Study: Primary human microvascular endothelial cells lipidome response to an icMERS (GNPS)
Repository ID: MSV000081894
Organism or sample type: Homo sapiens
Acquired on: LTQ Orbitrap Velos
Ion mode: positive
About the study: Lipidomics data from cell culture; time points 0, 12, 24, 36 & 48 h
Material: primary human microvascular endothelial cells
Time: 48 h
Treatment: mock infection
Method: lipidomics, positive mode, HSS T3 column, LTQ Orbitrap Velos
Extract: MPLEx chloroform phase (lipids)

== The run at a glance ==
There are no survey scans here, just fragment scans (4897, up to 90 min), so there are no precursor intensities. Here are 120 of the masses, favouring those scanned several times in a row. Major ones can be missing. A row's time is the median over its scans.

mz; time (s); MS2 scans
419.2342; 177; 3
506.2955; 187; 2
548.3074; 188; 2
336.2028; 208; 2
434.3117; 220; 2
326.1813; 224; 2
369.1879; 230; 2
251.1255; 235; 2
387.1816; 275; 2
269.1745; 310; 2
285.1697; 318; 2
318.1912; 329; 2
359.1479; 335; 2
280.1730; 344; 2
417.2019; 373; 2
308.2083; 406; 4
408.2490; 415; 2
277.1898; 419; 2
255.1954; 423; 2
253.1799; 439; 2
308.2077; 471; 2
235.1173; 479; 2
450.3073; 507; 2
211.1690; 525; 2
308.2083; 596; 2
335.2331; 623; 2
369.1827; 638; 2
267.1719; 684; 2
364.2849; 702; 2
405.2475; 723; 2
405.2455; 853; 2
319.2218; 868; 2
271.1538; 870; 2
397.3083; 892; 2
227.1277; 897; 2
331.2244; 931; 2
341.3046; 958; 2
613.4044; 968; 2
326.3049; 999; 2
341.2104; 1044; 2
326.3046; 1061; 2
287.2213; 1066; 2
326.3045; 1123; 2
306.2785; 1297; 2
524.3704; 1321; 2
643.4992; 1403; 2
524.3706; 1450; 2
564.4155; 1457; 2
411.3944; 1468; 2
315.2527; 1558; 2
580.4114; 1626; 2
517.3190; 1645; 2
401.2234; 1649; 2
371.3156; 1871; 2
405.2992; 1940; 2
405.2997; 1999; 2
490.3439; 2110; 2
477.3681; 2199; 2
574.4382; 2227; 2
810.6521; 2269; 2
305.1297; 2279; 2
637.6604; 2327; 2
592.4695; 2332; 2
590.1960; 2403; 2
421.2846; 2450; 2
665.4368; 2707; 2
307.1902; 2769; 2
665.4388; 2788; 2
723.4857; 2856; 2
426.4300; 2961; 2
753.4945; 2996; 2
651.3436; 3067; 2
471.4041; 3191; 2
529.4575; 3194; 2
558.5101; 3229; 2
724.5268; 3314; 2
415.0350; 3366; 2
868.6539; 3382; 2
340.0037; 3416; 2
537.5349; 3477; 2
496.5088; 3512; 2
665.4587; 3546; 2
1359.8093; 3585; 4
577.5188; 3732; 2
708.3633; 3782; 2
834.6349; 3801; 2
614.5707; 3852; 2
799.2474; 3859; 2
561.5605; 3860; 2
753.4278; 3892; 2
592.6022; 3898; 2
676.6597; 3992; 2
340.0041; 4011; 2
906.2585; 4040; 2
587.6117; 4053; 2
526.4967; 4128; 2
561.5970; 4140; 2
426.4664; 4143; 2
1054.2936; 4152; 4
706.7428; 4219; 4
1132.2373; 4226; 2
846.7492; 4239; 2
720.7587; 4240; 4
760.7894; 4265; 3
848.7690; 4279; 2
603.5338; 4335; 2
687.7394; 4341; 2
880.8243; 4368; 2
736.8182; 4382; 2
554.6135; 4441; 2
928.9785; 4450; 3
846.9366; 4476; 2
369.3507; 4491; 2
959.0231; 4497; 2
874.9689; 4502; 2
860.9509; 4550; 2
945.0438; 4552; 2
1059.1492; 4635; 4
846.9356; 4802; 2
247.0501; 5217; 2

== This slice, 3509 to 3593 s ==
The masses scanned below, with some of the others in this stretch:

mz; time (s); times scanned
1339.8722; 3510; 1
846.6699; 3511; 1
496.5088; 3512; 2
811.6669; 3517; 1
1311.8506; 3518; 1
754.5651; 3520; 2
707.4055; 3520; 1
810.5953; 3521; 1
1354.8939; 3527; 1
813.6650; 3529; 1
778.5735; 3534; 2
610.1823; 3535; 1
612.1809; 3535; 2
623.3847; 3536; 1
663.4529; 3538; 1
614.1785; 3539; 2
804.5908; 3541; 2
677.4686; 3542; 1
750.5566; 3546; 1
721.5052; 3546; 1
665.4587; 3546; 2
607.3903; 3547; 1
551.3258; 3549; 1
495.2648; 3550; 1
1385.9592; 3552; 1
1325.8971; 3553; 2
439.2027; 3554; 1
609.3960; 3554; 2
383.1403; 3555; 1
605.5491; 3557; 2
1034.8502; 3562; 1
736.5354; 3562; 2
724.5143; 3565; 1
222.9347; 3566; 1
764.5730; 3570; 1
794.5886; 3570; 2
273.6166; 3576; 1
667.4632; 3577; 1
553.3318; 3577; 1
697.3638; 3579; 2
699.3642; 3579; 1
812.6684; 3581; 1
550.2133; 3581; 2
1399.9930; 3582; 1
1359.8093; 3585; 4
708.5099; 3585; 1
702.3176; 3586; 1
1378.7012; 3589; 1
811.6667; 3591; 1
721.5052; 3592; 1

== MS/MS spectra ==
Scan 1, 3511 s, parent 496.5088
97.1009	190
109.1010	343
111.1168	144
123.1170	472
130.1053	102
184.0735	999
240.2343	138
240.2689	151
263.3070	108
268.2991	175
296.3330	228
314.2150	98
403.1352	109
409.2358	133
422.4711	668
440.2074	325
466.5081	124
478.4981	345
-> Precursor loses H2O to 478.4981. Low-mass fragments fit 123.1170 C9H15+, 111.1168 C8H15+, 109.1010 C8H13+, 97.1009 C7H13+.

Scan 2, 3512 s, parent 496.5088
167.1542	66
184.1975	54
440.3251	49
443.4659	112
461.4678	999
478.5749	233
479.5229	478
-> Ion formula probably C32H66NO2+. A better scan would help confirm this.

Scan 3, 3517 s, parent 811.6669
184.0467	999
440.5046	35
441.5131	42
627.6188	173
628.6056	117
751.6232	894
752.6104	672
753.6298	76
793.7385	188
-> Ion formula probably C47H92N2O6P+. A better scan would help confirm this. Confidence 0.81.

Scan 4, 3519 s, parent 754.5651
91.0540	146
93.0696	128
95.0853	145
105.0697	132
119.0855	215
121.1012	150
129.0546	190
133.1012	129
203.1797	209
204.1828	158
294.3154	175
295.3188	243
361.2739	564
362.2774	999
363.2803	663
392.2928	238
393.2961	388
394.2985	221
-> Low-mass fragments fit 121.1012 C9H13+, 119.0855 C9H11+, 105.0697 C8H9+, 95.0853 C7H11+, 91.0540 C7H7+.

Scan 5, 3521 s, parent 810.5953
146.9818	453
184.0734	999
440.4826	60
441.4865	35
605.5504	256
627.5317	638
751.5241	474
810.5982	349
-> Precursor loses C3H9N to 751.5241. Ion formula probably C44H86NNaO8P+. A better scan would help confirm this. Confidence 0.88.

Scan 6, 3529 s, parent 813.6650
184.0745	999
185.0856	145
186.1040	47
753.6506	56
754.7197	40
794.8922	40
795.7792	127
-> Ion formula probably C47H92N2O6P+. The selected precursor is its M+2 isotope peak.

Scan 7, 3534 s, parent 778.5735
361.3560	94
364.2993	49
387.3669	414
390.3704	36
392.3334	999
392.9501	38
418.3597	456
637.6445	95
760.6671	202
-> Tentatively the lipid PE 40:4 (C45H82NO8P, [M+H-H2O]+). A better scan would help confirm this. Confidence 0.62.

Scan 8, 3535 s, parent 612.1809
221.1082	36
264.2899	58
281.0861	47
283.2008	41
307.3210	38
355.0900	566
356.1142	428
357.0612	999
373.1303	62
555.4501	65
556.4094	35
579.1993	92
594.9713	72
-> Reads as siloxane background ion. A better scan would help confirm this. Confidence 0.89.

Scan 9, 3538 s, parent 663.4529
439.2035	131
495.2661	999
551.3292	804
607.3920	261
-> Precursor loses C4H8 to 607.3920. [M+H]+ of C42H63O4P; probably Tris(2,4-di-tert-butylphenyl)phosphate, CC(C)(C)c1ccc(OP(=O)(Oc2ccc(C(C)(C)C)cc2C(C)(C)C)Oc2ccc(C(C)(C)C)cc2C(C)(C)C)c(C(C)(C)C)c1 or a near isomer. Confidence 0.75. Class: Organic phosphoric acids and derivatives.
Ranked candidates for C42H63O4P [M+H]+: Tris(2,4-di-tert-butylphenyl)phosphate, CC(C)(C)c1ccc(OP(=O)(Oc2ccc(C(C)(C)C)cc2C(C)(C)C)Oc2ccc(C(C)(C)C)cc2C(C)(C)C)c(C(C)(C)C)c1 40% | tris(3,5-ditert-butylphenyl) phosphate, CC(C)(C)c1cc(OP(=O)(Oc2cc(C(C)(C)C)cc(C(C)(C)C)c2)Oc2cc(C(C)(C)C)cc(C(C)(C)C)c2)cc(C(C)(C)C)c1 4% | none of these 56%

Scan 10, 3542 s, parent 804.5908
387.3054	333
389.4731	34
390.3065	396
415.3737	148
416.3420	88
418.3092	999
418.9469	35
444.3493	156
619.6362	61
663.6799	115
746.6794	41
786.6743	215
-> Ion formula probably C47H83NO7P+. Confidence 0.51.

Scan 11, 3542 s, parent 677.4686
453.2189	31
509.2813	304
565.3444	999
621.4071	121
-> Precursor loses C4H8 to 621.4071. Ion formula probably C43H66O4P+. Confidence 0.52.

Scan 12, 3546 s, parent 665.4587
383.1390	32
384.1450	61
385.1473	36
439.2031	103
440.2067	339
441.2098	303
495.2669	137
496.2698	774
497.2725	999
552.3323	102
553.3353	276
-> Ion formula probably C42H64O4P+. The selected precursor is its M+2 isotope peak.

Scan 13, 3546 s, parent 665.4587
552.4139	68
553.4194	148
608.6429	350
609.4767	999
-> Ion formula probably C42H64O4P+. The selected precursor is its M+2 isotope peak.

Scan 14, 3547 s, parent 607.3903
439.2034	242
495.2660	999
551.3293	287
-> Precursor loses C4H8 to 551.3293. Likely formula C38H55O4P ([M+H]+, ion C38H56O4P+). Confidence 0.88.
Ranked candidates for C38H55O4P [M+H]+: CC(C)(C)c1ccc(OP(=O)(Oc2ccc(C(C)(C)C)cc2C(C)(C)C)Oc2ccc(C(C)(C)C)cc2C(C)(C)C)cc1 (in silico) 16% | (2-tert-butylphenyl) bis(2,4-ditert-butylphenyl) phosphate, CC(C)(C)c1ccc(OP(=O)(Oc2ccccc2C(C)(C)C)Oc2ccc(C(C)(C)C)cc2C(C)(C)C)c(C(C)(C)C)c1 4% | none of these 80%

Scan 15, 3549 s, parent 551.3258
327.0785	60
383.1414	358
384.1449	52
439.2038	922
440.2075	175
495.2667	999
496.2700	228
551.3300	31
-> Tentatively bis(2,4-ditert-butylphenyl) phenyl phosphate, CC(C)(C)c1ccc(OP(=O)(Oc2ccccc2)Oc2ccc(C(C)(C)C)cc2C(C)(C)C)c(C(C)(C)C)c1 (C34H47O4P, [M+H]+). Confidence 0.54. Class: Organic phosphoric acids and derivatives.
Ranked candidates for C34H47O4P [M+H]+: bis(2,4-ditert-butylphenyl) phenyl phosphate, CC(C)(C)c1ccc(OP(=O)(Oc2ccccc2)Oc2ccc(C(C)(C)C)cc2C(C)(C)C)c(C(C)(C)C)c1 54% | none of these 46%

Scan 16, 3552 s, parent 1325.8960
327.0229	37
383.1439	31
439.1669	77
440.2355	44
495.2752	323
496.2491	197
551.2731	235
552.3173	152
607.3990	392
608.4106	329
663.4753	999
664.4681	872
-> Ion formula C84H127O8P2+; adduct and structure open. This ion alone may not settle the call. Much of the strong signal is not assigned to this ion.

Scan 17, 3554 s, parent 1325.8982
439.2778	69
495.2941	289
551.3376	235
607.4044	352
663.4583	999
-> Ion formula probably C84H127O8P2+. This ion alone may not settle the call. Much of the strong signal is not assigned to this ion.

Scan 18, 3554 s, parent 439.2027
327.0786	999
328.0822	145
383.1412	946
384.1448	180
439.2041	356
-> Precursor loses C4H8 to 383.1412. Likely formula C26H31O4P ([M+H]+, ion C26H32O4P+). Confidence 0.78.

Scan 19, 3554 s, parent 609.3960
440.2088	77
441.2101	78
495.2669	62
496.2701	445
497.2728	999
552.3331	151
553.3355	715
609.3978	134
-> Precursor loses C4H8 to 553.3355. Ion formula probably C38H56O4P+. The selected precursor is its M+2 isotope peak.

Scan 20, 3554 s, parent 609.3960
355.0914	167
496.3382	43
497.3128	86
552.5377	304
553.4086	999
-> Ion formula probably C38H56O4P+. The selected precursor is its M+2 isotope peak.

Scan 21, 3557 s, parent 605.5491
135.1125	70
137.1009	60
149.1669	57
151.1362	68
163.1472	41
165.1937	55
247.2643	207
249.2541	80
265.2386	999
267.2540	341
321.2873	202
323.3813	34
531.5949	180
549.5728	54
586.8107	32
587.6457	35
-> Ion formula C39H73O4+; adduct and structure open. A better scan would help confirm this.

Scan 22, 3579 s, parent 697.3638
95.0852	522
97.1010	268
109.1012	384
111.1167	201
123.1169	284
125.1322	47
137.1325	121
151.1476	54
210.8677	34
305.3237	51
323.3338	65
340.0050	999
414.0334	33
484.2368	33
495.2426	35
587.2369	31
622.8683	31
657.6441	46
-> Low-mass fragments fit 123.1169 C9H15+, 111.1167 C8H15+, 109.1012 C8H13+, 97.1010 C7H13+, 95.0852 C7H11+.

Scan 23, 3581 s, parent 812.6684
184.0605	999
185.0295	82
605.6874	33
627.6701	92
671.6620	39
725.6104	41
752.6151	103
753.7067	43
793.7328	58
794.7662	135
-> Ion formula probably C47H92N2O6P+. The selected precursor is its M+1 isotope peak.

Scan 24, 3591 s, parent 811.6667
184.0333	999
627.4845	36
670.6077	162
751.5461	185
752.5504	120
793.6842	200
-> Ion formula probably C47H92N2O6P+. A better scan would help confirm this. Much of the strong signal is not assigned to this ion.

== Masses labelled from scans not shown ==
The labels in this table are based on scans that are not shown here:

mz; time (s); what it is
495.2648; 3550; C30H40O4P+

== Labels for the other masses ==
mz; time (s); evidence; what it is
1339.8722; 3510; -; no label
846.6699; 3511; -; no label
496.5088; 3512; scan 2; tentatively C32H66NO2+
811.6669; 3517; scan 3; tentatively C47H92N2O6P+
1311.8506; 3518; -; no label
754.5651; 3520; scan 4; no label
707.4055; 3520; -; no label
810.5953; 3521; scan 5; tentatively C44H86NNaO8P+
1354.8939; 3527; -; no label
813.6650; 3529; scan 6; perhaps an isotope peak of C47H92N2O6P+
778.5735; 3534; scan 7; tentatively PE 40:4, C45H82NO8P [M+H-H2O]+
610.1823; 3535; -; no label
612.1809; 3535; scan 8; probably a siloxane background ion
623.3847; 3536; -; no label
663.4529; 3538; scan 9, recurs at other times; likely Tris(2,4-di-tert-butylphenyl)phosphate or an isomer, C42H63O4P [M+H]+, usually a lab contaminant (perhaps background, or a peak's tail)
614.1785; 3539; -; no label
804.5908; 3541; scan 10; tentatively C47H83NO7P+
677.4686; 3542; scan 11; tentatively C43H66O4P+
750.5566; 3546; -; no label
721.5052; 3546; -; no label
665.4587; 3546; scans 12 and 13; perhaps an isotope peak of C42H64O4P+
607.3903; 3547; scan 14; probably C38H55O4P [M+H]+
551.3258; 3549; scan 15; tentatively bis(2,4-ditert-butylphenyl) phenyl phosphate, C34H47O4P [M+H]+, usually a lab contaminant
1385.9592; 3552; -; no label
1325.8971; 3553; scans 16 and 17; probably C84H127O8P2+ (the spectrum may be mixed)
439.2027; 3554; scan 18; probably C26H31O4P [M+H]+
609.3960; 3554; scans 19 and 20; perhaps an isotope peak of C38H56O4P+
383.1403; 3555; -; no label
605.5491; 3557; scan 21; probably C39H73O4+
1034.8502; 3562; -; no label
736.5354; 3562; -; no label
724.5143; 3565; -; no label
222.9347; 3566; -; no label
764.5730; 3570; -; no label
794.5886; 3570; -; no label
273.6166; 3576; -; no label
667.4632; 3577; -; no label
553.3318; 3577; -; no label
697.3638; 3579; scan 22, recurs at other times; no label (perhaps background, or a peak's tail)
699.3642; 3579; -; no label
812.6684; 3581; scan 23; perhaps an isotope peak of C47H92N2O6P+
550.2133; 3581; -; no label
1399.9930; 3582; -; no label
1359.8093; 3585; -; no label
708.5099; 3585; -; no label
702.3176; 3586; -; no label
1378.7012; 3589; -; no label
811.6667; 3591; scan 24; tentatively C47H92N2O6P+ (the spectrum may be mixed)
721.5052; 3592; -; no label